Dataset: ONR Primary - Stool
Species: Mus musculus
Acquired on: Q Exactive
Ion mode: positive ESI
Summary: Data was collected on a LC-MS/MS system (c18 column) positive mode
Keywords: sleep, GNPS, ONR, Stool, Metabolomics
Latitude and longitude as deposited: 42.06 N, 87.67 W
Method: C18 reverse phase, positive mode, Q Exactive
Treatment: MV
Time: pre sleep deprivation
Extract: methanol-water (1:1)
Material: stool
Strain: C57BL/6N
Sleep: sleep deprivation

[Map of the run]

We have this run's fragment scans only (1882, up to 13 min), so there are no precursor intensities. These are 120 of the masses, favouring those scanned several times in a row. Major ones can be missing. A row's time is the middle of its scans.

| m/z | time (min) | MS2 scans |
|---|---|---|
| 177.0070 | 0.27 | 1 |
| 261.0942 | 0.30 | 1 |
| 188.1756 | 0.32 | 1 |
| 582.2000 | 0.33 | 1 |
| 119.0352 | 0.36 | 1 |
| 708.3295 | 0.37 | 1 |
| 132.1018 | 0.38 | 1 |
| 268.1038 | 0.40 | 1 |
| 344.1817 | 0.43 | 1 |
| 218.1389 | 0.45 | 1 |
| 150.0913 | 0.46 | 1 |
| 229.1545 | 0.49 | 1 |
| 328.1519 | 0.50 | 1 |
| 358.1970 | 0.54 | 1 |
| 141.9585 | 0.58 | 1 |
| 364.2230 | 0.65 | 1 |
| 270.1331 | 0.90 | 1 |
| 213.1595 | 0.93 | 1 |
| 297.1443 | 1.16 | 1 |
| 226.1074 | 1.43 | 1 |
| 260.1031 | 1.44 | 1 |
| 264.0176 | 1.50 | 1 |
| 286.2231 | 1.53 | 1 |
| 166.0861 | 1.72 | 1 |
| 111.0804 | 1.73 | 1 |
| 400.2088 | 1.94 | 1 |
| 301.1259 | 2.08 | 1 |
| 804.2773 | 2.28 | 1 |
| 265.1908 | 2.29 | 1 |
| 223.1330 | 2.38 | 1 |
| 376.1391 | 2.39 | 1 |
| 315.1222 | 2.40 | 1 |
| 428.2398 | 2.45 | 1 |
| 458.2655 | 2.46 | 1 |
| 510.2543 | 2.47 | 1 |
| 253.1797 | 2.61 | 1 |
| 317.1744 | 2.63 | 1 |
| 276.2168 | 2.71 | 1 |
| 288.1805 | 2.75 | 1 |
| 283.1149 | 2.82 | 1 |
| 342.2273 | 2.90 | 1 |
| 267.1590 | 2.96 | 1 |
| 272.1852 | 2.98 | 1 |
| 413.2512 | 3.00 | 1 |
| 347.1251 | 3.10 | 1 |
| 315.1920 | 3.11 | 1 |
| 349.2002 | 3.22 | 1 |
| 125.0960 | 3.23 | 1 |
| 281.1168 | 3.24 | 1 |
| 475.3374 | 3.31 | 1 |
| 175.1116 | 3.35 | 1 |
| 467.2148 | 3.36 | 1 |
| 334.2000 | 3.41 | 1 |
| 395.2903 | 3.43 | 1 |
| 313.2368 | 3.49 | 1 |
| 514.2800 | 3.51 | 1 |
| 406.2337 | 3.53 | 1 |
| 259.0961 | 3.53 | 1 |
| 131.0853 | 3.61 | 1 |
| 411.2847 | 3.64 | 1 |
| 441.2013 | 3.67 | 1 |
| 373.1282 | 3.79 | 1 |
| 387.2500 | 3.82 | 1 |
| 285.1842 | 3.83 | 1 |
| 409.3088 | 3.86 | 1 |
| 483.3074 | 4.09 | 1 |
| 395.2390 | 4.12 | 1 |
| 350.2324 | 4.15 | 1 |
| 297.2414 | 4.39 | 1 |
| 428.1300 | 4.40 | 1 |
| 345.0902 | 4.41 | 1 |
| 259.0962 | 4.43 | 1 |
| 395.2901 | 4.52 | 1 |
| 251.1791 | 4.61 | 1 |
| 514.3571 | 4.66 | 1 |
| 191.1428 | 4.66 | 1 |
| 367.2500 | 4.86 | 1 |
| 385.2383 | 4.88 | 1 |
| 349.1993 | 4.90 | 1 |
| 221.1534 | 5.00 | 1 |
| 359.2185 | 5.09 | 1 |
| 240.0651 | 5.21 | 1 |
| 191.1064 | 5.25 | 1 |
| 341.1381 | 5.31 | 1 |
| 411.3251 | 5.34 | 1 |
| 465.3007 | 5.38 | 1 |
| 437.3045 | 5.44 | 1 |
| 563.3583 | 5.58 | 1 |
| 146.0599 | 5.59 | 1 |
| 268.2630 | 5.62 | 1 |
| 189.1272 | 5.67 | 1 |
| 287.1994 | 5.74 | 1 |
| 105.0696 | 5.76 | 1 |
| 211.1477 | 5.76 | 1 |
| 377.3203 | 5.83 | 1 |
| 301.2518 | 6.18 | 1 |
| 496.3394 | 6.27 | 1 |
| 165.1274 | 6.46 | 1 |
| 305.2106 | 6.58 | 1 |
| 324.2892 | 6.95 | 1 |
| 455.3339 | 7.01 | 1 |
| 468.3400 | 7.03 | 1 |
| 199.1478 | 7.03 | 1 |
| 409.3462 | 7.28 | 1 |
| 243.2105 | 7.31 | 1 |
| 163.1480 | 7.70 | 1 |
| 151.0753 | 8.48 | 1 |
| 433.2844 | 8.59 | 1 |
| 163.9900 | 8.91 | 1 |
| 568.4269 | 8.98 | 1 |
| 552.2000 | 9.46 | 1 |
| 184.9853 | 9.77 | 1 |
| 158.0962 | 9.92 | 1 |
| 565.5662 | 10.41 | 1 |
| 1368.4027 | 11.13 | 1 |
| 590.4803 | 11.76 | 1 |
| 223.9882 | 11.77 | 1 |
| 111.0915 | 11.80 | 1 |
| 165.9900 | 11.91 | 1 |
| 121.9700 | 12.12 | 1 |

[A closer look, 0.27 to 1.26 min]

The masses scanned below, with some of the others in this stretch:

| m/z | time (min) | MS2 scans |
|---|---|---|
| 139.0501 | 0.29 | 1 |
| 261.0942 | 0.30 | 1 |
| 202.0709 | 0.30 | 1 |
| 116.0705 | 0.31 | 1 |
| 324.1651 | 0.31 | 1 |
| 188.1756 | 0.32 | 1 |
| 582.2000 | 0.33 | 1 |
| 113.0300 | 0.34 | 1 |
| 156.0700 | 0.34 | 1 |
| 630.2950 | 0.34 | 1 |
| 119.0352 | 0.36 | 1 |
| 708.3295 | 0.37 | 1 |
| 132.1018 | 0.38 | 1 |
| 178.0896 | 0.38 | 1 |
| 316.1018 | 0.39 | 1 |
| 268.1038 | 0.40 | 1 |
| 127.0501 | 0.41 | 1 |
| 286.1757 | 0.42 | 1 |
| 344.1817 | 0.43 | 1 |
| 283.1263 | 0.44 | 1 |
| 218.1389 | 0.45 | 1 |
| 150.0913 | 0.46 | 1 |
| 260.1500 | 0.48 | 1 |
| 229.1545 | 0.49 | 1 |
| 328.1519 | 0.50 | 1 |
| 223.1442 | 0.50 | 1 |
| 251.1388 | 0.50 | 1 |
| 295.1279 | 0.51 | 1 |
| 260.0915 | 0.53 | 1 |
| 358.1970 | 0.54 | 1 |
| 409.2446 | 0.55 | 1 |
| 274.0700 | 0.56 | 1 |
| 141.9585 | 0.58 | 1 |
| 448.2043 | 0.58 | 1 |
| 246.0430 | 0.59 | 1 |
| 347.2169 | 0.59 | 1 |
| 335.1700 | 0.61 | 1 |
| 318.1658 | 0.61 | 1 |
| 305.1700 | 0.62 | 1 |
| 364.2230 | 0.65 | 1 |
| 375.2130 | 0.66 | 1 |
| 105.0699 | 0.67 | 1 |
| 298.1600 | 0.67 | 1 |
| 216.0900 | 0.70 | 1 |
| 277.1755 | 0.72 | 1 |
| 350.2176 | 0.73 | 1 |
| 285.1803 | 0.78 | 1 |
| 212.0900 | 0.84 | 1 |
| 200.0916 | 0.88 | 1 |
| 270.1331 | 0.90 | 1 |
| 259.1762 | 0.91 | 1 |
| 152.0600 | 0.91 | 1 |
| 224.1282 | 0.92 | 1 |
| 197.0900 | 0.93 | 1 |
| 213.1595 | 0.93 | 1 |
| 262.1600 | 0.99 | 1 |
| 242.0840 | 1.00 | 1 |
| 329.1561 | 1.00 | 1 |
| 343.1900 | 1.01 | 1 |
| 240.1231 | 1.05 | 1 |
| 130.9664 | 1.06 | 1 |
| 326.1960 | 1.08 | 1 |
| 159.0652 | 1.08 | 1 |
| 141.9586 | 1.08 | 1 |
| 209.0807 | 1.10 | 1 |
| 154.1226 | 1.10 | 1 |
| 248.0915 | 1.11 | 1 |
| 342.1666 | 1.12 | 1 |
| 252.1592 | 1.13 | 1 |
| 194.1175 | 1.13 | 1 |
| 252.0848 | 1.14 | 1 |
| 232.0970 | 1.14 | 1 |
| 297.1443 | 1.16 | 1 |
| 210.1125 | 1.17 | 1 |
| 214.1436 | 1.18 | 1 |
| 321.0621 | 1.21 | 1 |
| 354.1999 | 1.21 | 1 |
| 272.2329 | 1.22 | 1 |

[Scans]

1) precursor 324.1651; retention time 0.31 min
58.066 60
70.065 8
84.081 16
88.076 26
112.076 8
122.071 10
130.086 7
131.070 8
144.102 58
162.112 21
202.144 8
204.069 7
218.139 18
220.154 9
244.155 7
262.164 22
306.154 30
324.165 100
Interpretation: Tentative composition C13H26NO8+. Estimated probability 0.80.
Assigned peaks:
324.165 precursor
306.154 C13H24NO7+ (H2O lost)
262.164 C12H24NO5+ (CH2O3 lost)
244.155 C12H22NO4+ (CH4O4 lost)
220.154 C10H22NO4+
218.139 C10H20NO4+
202.144 C10H20NO3+
162.112 C7H16NO3+
144.102 C7H14NO2+
131.070 C6H11O3+
130.086 C6H12NO2+
112.076 C6H10NO+
88.076 C4H10NO+
84.081 C5H10N+
70.065 C4H8N+
58.066 C3H8N+

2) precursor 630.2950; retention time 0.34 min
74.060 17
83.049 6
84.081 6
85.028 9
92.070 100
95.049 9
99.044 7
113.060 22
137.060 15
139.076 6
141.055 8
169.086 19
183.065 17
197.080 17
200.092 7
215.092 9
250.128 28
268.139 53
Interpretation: Tentative formulas, best first: C26H48NO16+ 0.60. Assuming C26H48NO16+: assigned ions: 268.139 C10H22NO7+, 250.128 C10H20NO6+, 215.092 C10H15O5+, 200.092 C9H14NO4+, 197.080 C10H13O4+, 183.065 C9H11O4+, 169.086 C9H13O3+, 141.055 C7H9O3+, 139.076 C8H11O2+, 137.060 C8H9O2+, 113.060 C6H9O2+, 99.044 C5H7O2+, 95.049 C6H7O+, 85.028 C4H5O2+, 83.049 C5H7O+.

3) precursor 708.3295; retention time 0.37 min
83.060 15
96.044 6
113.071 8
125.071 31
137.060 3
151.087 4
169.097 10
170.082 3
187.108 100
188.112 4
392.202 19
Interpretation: Small ions: 169.097 C8H13N2O2+, 125.071 C6H9N2O+, 113.071 C5H9N2O+, 96.044 C5H6NO+, 83.060 C4H7N2+.

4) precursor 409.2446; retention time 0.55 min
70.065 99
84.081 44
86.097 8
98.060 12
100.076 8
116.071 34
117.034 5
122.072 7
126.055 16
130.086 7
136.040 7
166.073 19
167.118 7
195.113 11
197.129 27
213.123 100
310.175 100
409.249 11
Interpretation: Ion C20H33N4O5+, likely [M+H]+ of C20H32N4O5; structure open. Estimated probability 0.95.
Assigned peaks:
310.175 C15H24N3O4+ (C5H9NO lost)
213.123 C10H17N2O3+
197.129 C10H17N2O2+
195.113 C10H15N2O2+
167.118 C9H15N2O+
166.073 C8H10N2O2+•
136.040 C7H6NO2+
130.086 C6H12NO2+
126.055 C6H8NO2+
122.072 C6H8N3+
117.034 C8H5O+
116.071 C5H10NO2+
100.076 C5H10NO+
98.060 C5H8NO+
86.097 C5H12N+
84.081 C5H10N+
70.065 C4H8N+
Ranked candidates for C20H32N4O5 [M+H]+:
CC(C)C(N)C(=O)N1CCCC1C(=O)N1CCCC1C(=O)N1CCCC1C(=O)O (in silico) (0.22)
not listed (0.78)

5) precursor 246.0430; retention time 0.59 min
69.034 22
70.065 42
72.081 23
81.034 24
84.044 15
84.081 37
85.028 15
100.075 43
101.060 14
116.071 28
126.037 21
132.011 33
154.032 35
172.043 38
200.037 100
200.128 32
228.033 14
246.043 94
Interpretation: Ion C9H12NO5S+; neutral C9H11NO5S, RDBE 5; structure open.
Assigned peaks:
246.043 precursor
228.033 C9H10NO4S+ (H2O lost)
200.037 C8H10NO3S+ (CH2O2 lost)
172.043 C7H10NO2S+ (C2H2O3 lost)
154.032 C7H8NOS+ (C2H4O4 lost)
132.011 C4H6NO2S+
126.037 C6H8NS+
116.071 C5H10NO2+
101.060 C5H9O2+
100.075 C5H10NO+
85.028 C4H5O2+
84.081 C5H10N+
84.044 C4H6NO+
81.034 C5H5O+
70.065 C4H8N+
69.034 C4H5O+

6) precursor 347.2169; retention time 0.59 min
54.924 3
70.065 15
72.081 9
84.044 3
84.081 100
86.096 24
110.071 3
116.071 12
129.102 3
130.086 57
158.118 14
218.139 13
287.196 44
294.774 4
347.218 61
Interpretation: Ion C16H31N2O6+, likely [M+H]+ of C16H30N2O6; structure open. Estimated probability 0.72.
Assigned peaks:
347.218 precursor
287.196 C14H27N2O4+ (C2H4O2 lost)
218.139 C10H20NO4+
158.118 C8H16NO2+
130.086 C6H12NO2+
116.071 C5H10NO2+
86.096 C5H12N+
84.081 C5H10N+
72.081 C4H10N+
70.065 C4H8N+

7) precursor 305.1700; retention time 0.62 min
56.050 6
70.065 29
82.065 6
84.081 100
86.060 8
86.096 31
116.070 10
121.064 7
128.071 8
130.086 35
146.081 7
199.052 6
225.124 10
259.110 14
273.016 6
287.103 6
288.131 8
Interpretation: Tentative composition C13H25N2O6+. This ion alone may not settle the call. Estimated probability 0.85.
Assigned peaks:
146.081 C6H12NO3+
130.086 C6H12NO2+
128.071 C6H10NO2+
121.064 C8H9O+
116.070 C5H10NO2+
86.096 C5H12N+
86.060 C4H8NO+
84.081 C5H10N+
82.065 C5H8N+
70.065 C4H8N+
56.050 C3H6N+

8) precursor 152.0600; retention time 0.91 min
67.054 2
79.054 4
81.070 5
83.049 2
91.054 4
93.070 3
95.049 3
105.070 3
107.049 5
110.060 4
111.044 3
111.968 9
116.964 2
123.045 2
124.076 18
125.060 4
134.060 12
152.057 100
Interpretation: Small ions: 123.045 C7H7O2+, 95.049 C6H7O+, 91.054 C7H7+, 79.054 C6H7+.

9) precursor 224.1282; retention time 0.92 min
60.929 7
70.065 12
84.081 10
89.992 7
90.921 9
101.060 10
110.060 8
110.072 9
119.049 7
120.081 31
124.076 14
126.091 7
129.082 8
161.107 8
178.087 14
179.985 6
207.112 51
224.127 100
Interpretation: Tentative composition C12H18NO3+. A better scan would help confirm this. Estimated probability 0.89.
Assigned peaks:
224.127 precursor
178.087 C10H12NO2+ (C2H6O lost)
126.091 C7H12NO+ (C5H6O2 lost)
124.076 C7H10NO+
120.081 C8H10N+
119.049 C8H7O+
110.060 C6H8NO+
101.060 C5H9O2+
84.081 C5H10N+
70.065 C4H8N+

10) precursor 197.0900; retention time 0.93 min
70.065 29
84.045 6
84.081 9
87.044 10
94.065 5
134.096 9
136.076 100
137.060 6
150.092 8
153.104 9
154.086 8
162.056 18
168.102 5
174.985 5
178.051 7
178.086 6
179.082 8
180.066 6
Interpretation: Small ions: 154.086 C8H12NO2+, 94.065 C6H8N+, 87.044 C4H7O2+, 84.081 C5H10N+, 84.045 C4H6NO+, 70.065 C4H8N+.

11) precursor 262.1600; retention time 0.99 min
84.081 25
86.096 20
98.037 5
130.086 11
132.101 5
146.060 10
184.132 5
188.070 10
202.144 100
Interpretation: Small ions: 130.086 C6H12NO2+, 86.096 C5H12N+, 84.081 C5H10N+.

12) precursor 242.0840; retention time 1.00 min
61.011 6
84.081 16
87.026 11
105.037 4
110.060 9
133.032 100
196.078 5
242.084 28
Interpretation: Ion C11H16NO3S+, likely [M+H]+ of C11H15NO3S; structure open. Estimated probability 0.79.
Assigned peaks:
242.084 precursor
196.078 C10H14NOS+ (CH2O2 lost)
133.032 C5H9O2S+
110.060 C6H8NO+
105.037 C4H9OS+
87.026 C4H7S+
84.081 C5H10N+
61.011 C2H5S+
Ranked candidates for C11H15NO3S [M+H]+:
CSCCC(Nc1ccc(O)cc1)C(=O)O (in silico) (0.19)
not listed (0.81)

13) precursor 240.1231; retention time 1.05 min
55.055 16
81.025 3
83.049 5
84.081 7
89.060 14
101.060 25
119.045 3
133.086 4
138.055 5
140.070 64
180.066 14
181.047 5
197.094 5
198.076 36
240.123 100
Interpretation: Ion formula C12H18NO4+; adduct and structure open. A better scan would help confirm this. Estimated probability 0.92.
Assigned peaks:
240.123 precursor
198.076 C9H12NO4+ (C3H6 lost)
180.066 C9H10NO3+ (C3H8O lost)
140.070 C7H10NO2+
138.055 C7H8NO2+
133.086 C6H13O3+
101.060 C5H9O2+
89.060 C4H9O2+
84.081 C5H10N+
83.049 C5H7O+
55.055 C4H7+

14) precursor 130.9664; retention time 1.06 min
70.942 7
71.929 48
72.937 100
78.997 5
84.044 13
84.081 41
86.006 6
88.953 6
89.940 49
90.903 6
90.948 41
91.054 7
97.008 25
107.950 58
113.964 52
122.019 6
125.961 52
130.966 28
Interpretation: Reads as inorganic or metal-containing ion. Estimated probability 0.80.

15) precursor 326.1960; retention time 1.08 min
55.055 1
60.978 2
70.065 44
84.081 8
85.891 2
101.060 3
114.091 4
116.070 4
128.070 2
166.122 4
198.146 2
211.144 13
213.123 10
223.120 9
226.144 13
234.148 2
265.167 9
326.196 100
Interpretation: Tentative formulas, best first: C17H28NO5+ 0.75. Assuming C17H28NO5+: fragments: 226.144 C12H20NO3+, 166.122 C10H16NO+, 128.070 C6H10NO2+, 116.070 C5H10NO2+, 114.091 C6H12NO+, 101.060 C5H9O2+, 84.081 C5H10N+, 70.065 C4H8N+.

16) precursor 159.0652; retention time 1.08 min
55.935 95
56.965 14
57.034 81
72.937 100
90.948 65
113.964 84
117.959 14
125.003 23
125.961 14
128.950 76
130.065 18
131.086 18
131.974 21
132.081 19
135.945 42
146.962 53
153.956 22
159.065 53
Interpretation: Small ions: 57.034 C3H5O+.

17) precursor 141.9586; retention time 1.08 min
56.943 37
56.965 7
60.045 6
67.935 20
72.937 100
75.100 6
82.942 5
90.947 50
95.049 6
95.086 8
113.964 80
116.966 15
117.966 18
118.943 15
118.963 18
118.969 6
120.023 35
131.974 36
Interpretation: Reads as inorganic or metal-containing ion. Estimated probability 0.80.

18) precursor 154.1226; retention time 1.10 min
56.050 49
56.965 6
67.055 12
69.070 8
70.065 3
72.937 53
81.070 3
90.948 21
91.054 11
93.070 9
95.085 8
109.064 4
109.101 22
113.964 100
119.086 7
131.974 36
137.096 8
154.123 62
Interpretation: Ion formula C9H16NO+; adduct and structure open. Much of the strong signal is not assigned to this ion.

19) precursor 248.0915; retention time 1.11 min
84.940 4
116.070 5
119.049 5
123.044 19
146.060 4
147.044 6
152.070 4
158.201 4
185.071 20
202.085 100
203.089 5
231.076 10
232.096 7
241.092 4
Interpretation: Tentative composition C13H14NO4+. This ion alone may not settle the call.

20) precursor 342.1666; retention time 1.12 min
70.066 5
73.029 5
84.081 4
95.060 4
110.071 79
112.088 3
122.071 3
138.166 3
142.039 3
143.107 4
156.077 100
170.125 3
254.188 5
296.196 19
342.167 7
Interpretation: Tentative composition C15H24N3O6+. A better scan would help confirm this. Estimated probability 0.70.
Assigned peaks:
342.167 precursor
156.077 C6H10N3O2+
110.071 C5H8N3+
73.029 C3H5O2+
70.066 C4H8N+

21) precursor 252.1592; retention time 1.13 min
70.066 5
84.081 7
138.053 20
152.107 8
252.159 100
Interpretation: Tentative composition C14H22NO3+. A better scan would help confirm this. Estimated probability 0.88.
Assigned peaks:
252.159 precursor
152.107 C9H14NO+
84.081 C5H10N+
70.066 C4H8N+

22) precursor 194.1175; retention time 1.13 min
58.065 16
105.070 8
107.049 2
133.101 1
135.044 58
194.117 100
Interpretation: [M]+ of C11H16NO2; a weak lead is (4-carboxyphenyl)methyl-trimethylazanium, C[N+](C)(C)Cc1ccc(C(=O)O)cc1 or something close to it. Estimated probability 0.52.
Assigned peaks:
194.117 precursor
135.044 C8H7O2+ (C3H9N lost)
105.070 C8H9+ (C3H7NO2 lost)
58.065 C3H8N+
Ranked candidates for C11H16NO2 [M]+:
(4-carboxyphenyl)methyl-trimethylazanium, C[N+](C)(C)Cc1ccc(C(=O)O)cc1 (0.49)
(3-carboxyphenyl)methyl-trimethylazanium, C[N+](C)(C)Cc1cccc(C(=O)O)c1 (0.06)
not listed (0.45)

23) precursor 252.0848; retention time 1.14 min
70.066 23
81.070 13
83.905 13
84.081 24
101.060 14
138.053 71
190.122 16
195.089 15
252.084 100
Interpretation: Tentative composition C10H15NNaO5+. This ion alone may not settle the call. Estimated probability 0.71.
Assigned peaks:
252.084 precursor
195.089 C10H13NO3+•
138.053 C5H9NNaO2+
101.060 C5H9O2+
84.081 C5H10N+
81.070 C6H9+
70.066 C4H8N+

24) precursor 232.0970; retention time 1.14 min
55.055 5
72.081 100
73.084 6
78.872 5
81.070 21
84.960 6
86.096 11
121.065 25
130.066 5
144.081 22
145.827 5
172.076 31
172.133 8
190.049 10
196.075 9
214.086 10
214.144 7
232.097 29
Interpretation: Ion formula C13H14NO3+; adduct and structure open.

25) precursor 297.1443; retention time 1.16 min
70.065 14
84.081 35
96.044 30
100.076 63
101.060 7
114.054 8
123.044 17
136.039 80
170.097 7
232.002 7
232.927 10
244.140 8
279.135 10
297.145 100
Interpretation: Tentative composition C14H21N2O5+. A better scan would help confirm this. Estimated probability 0.69.
Assigned peaks:
297.145 precursor
279.135 C14H19N2O4+ (H2O lost)
170.097 C12H12N+
136.039 C7H6NO2+
123.044 C7H7O2+
114.054 C5H8NO2+
101.060 C5H9O2+
100.076 C5H10NO+
96.044 C5H6NO+
84.081 C5H10N+
70.065 C4H8N+

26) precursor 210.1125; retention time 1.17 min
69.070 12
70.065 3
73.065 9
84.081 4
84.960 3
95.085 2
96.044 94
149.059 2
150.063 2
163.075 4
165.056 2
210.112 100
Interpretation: Tentative composition C11H16NO3+. Estimated probability 0.58.
Assigned peaks:
210.112 precursor
163.075 C10H11O2+ (CH5NO lost)
96.044 C5H6NO+
84.081 C5H10N+
73.065 C4H9O+
69.070 C5H9+
Ranked candidates for C11H15NO3 [M+H]+:
6-(4-oxo-1-pyridinyl)hexanoic acid, O=C(O)CCCCCn1ccc(=O)cc1 (0.11)
6-pyridin-3-yloxyhexanoic acid, O=C(O)CCCCCOc1cccnc1 (0.05)
not listed (0.84)

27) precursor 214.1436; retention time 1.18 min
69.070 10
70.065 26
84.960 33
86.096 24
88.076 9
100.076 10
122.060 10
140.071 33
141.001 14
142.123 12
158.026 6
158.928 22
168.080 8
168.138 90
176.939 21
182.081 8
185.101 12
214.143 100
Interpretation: Ion C11H20NO3+, likely [M+H]+ of C11H19NO3; structure open. Estimated probability 0.83.
Assigned peaks:
214.143 precursor
168.138 C10H18NO+ (CH2O2 lost)
142.123 C8H16NO+ (C3H4O2 lost)
140.071 C7H10NO2+ (C4H10O lost)
100.076 C5H10NO+
88.076 C4H10NO+
86.096 C5H12N+
70.065 C4H8N+
69.070 C5H9+

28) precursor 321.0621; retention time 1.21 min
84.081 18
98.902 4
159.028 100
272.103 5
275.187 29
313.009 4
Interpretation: Tentatively 5'-Methylthioinosine, CSCC1OC(n2cnc3c(=O)[nH]cnc32)C(O)C1O (C11H14N4O4S, [M+Na]+). Estimated probability 0.53.
Assigned peaks:
159.028 C5H4N4NaO+
84.081 C5H10N+
Ranked candidates for C11H14N4O4S [M+Na]+:
5'-Methylthioinosine, CSCC1OC(n2cnc3c(=O)[nH]cnc32)C(O)C1O (0.53)
CC1(n2cnc3c(=O)[nH]cnc32)OC(CO)C(O)C1S (0.05)
CSC1OC(Cn2cnc3c(=O)[nH]cnc32)C(O)C1O (0.04)
not listed (0.38)

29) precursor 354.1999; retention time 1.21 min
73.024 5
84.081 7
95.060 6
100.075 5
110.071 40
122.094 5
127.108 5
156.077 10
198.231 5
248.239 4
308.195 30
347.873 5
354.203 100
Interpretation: Mass differences fit CH2O2 to 308.195. Small ions: 156.077 C6H10N3O2+, 110.071 C5H8N3+, 100.075 C5H10NO+, 95.060 C5H7N2+, 84.081 C5H10N+. Tentative formulas, best first: C15H29N3NaO5+ 0.10.

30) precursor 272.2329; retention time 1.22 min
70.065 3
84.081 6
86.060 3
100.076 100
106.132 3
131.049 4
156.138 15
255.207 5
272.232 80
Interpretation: Tentative composition C14H30N3O2+. Estimated probability 0.74.
Assigned peaks:
272.232 precursor
255.207 C14H27N2O2+ (NH3 lost)
156.138 C9H18NO+
100.076 C5H10NO+
84.081 C5H10N+

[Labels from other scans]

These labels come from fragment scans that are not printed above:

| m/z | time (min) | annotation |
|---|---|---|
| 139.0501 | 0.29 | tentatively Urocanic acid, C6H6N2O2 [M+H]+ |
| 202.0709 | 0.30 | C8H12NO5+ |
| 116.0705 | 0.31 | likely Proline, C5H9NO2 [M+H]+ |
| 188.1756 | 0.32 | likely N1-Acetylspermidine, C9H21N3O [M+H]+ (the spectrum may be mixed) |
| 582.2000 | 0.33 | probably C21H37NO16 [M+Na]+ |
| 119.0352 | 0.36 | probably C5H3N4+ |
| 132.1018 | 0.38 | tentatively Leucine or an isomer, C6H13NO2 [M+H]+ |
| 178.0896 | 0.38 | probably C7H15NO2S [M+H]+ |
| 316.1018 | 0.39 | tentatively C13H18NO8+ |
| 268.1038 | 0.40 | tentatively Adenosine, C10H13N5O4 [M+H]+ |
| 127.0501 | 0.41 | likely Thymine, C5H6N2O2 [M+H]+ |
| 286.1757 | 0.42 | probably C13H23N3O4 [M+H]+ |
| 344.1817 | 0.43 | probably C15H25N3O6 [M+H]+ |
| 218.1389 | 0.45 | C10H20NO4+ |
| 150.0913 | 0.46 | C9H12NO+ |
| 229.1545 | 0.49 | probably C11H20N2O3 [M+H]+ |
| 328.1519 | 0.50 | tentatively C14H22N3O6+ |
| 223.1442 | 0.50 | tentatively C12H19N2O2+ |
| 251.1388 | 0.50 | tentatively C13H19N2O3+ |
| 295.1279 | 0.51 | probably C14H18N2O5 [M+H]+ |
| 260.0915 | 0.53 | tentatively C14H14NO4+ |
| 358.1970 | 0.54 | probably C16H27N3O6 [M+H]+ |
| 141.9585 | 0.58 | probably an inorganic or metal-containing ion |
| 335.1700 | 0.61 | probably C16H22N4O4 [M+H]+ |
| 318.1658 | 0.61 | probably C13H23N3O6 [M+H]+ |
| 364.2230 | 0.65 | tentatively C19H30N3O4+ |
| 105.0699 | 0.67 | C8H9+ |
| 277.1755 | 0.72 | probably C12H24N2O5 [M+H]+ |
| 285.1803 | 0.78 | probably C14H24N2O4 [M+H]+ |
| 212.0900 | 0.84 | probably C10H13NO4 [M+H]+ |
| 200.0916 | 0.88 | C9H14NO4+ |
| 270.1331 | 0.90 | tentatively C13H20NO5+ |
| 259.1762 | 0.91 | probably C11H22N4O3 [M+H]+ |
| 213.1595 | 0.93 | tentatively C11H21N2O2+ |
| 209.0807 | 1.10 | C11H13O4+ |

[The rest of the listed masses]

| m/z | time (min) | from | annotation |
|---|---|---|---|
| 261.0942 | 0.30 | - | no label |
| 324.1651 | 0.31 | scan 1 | tentatively C13H26NO8+ |
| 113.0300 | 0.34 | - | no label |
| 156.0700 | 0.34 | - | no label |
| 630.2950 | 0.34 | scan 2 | no label |
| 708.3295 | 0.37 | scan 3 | no label |
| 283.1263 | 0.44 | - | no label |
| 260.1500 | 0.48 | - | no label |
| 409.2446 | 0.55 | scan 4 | probably C20H32N4O5 [M+H]+ |
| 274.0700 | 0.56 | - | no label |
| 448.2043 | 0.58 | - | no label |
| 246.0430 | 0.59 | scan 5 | C9H12NO5S+ |
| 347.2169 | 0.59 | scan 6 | probably C16H30N2O6 [M+H]+ |
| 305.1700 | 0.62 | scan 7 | tentatively C13H25N2O6+ |
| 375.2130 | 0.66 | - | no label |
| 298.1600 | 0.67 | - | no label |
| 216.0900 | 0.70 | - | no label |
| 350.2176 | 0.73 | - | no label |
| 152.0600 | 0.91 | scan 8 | no label |
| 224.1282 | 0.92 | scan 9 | tentatively C12H18NO3+ |
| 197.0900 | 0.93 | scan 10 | no label |
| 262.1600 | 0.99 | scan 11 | no label |
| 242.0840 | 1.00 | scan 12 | probably C11H15NO3S [M+H]+ |
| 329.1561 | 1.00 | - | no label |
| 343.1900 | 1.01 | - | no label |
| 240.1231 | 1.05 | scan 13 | probably C12H18NO4+ |
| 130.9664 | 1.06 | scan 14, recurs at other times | probably an inorganic or metal-containing ion (perhaps background, or a peak's tail) |
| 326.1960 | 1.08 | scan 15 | no label |
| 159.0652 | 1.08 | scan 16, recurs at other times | no label (perhaps background, or a peak's tail) |
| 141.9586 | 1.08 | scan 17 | probably an inorganic or metal-containing ion |
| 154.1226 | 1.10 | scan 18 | probably C9H16NO+ (the spectrum may be mixed) |
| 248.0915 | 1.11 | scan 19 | tentatively C13H14NO4+ |
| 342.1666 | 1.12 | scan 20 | tentatively C15H24N3O6+ |
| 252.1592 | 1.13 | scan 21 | tentatively C14H22NO3+ |
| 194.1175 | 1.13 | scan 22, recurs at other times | tentatively (4-carboxyphenyl)methyl-trimethylazanium or an isomer, C11H16NO2 [M]+, usually a lab contaminant (perhaps background, or a peak's tail) |
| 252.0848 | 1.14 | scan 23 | tentatively C10H15NNaO5+ |
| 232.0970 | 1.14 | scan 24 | probably C13H14NO3+ |
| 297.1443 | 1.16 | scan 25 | tentatively C14H21N2O5+ |
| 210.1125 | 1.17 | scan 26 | tentatively C11H16NO3+ |
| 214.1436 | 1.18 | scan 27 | probably C11H19NO3 [M+H]+ |
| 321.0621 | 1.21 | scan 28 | tentatively 5'-Methylthioinosine, C11H14N4O4S [M+Na]+ |
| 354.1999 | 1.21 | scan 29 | no label |
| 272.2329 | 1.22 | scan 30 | tentatively C14H30N3O2+ |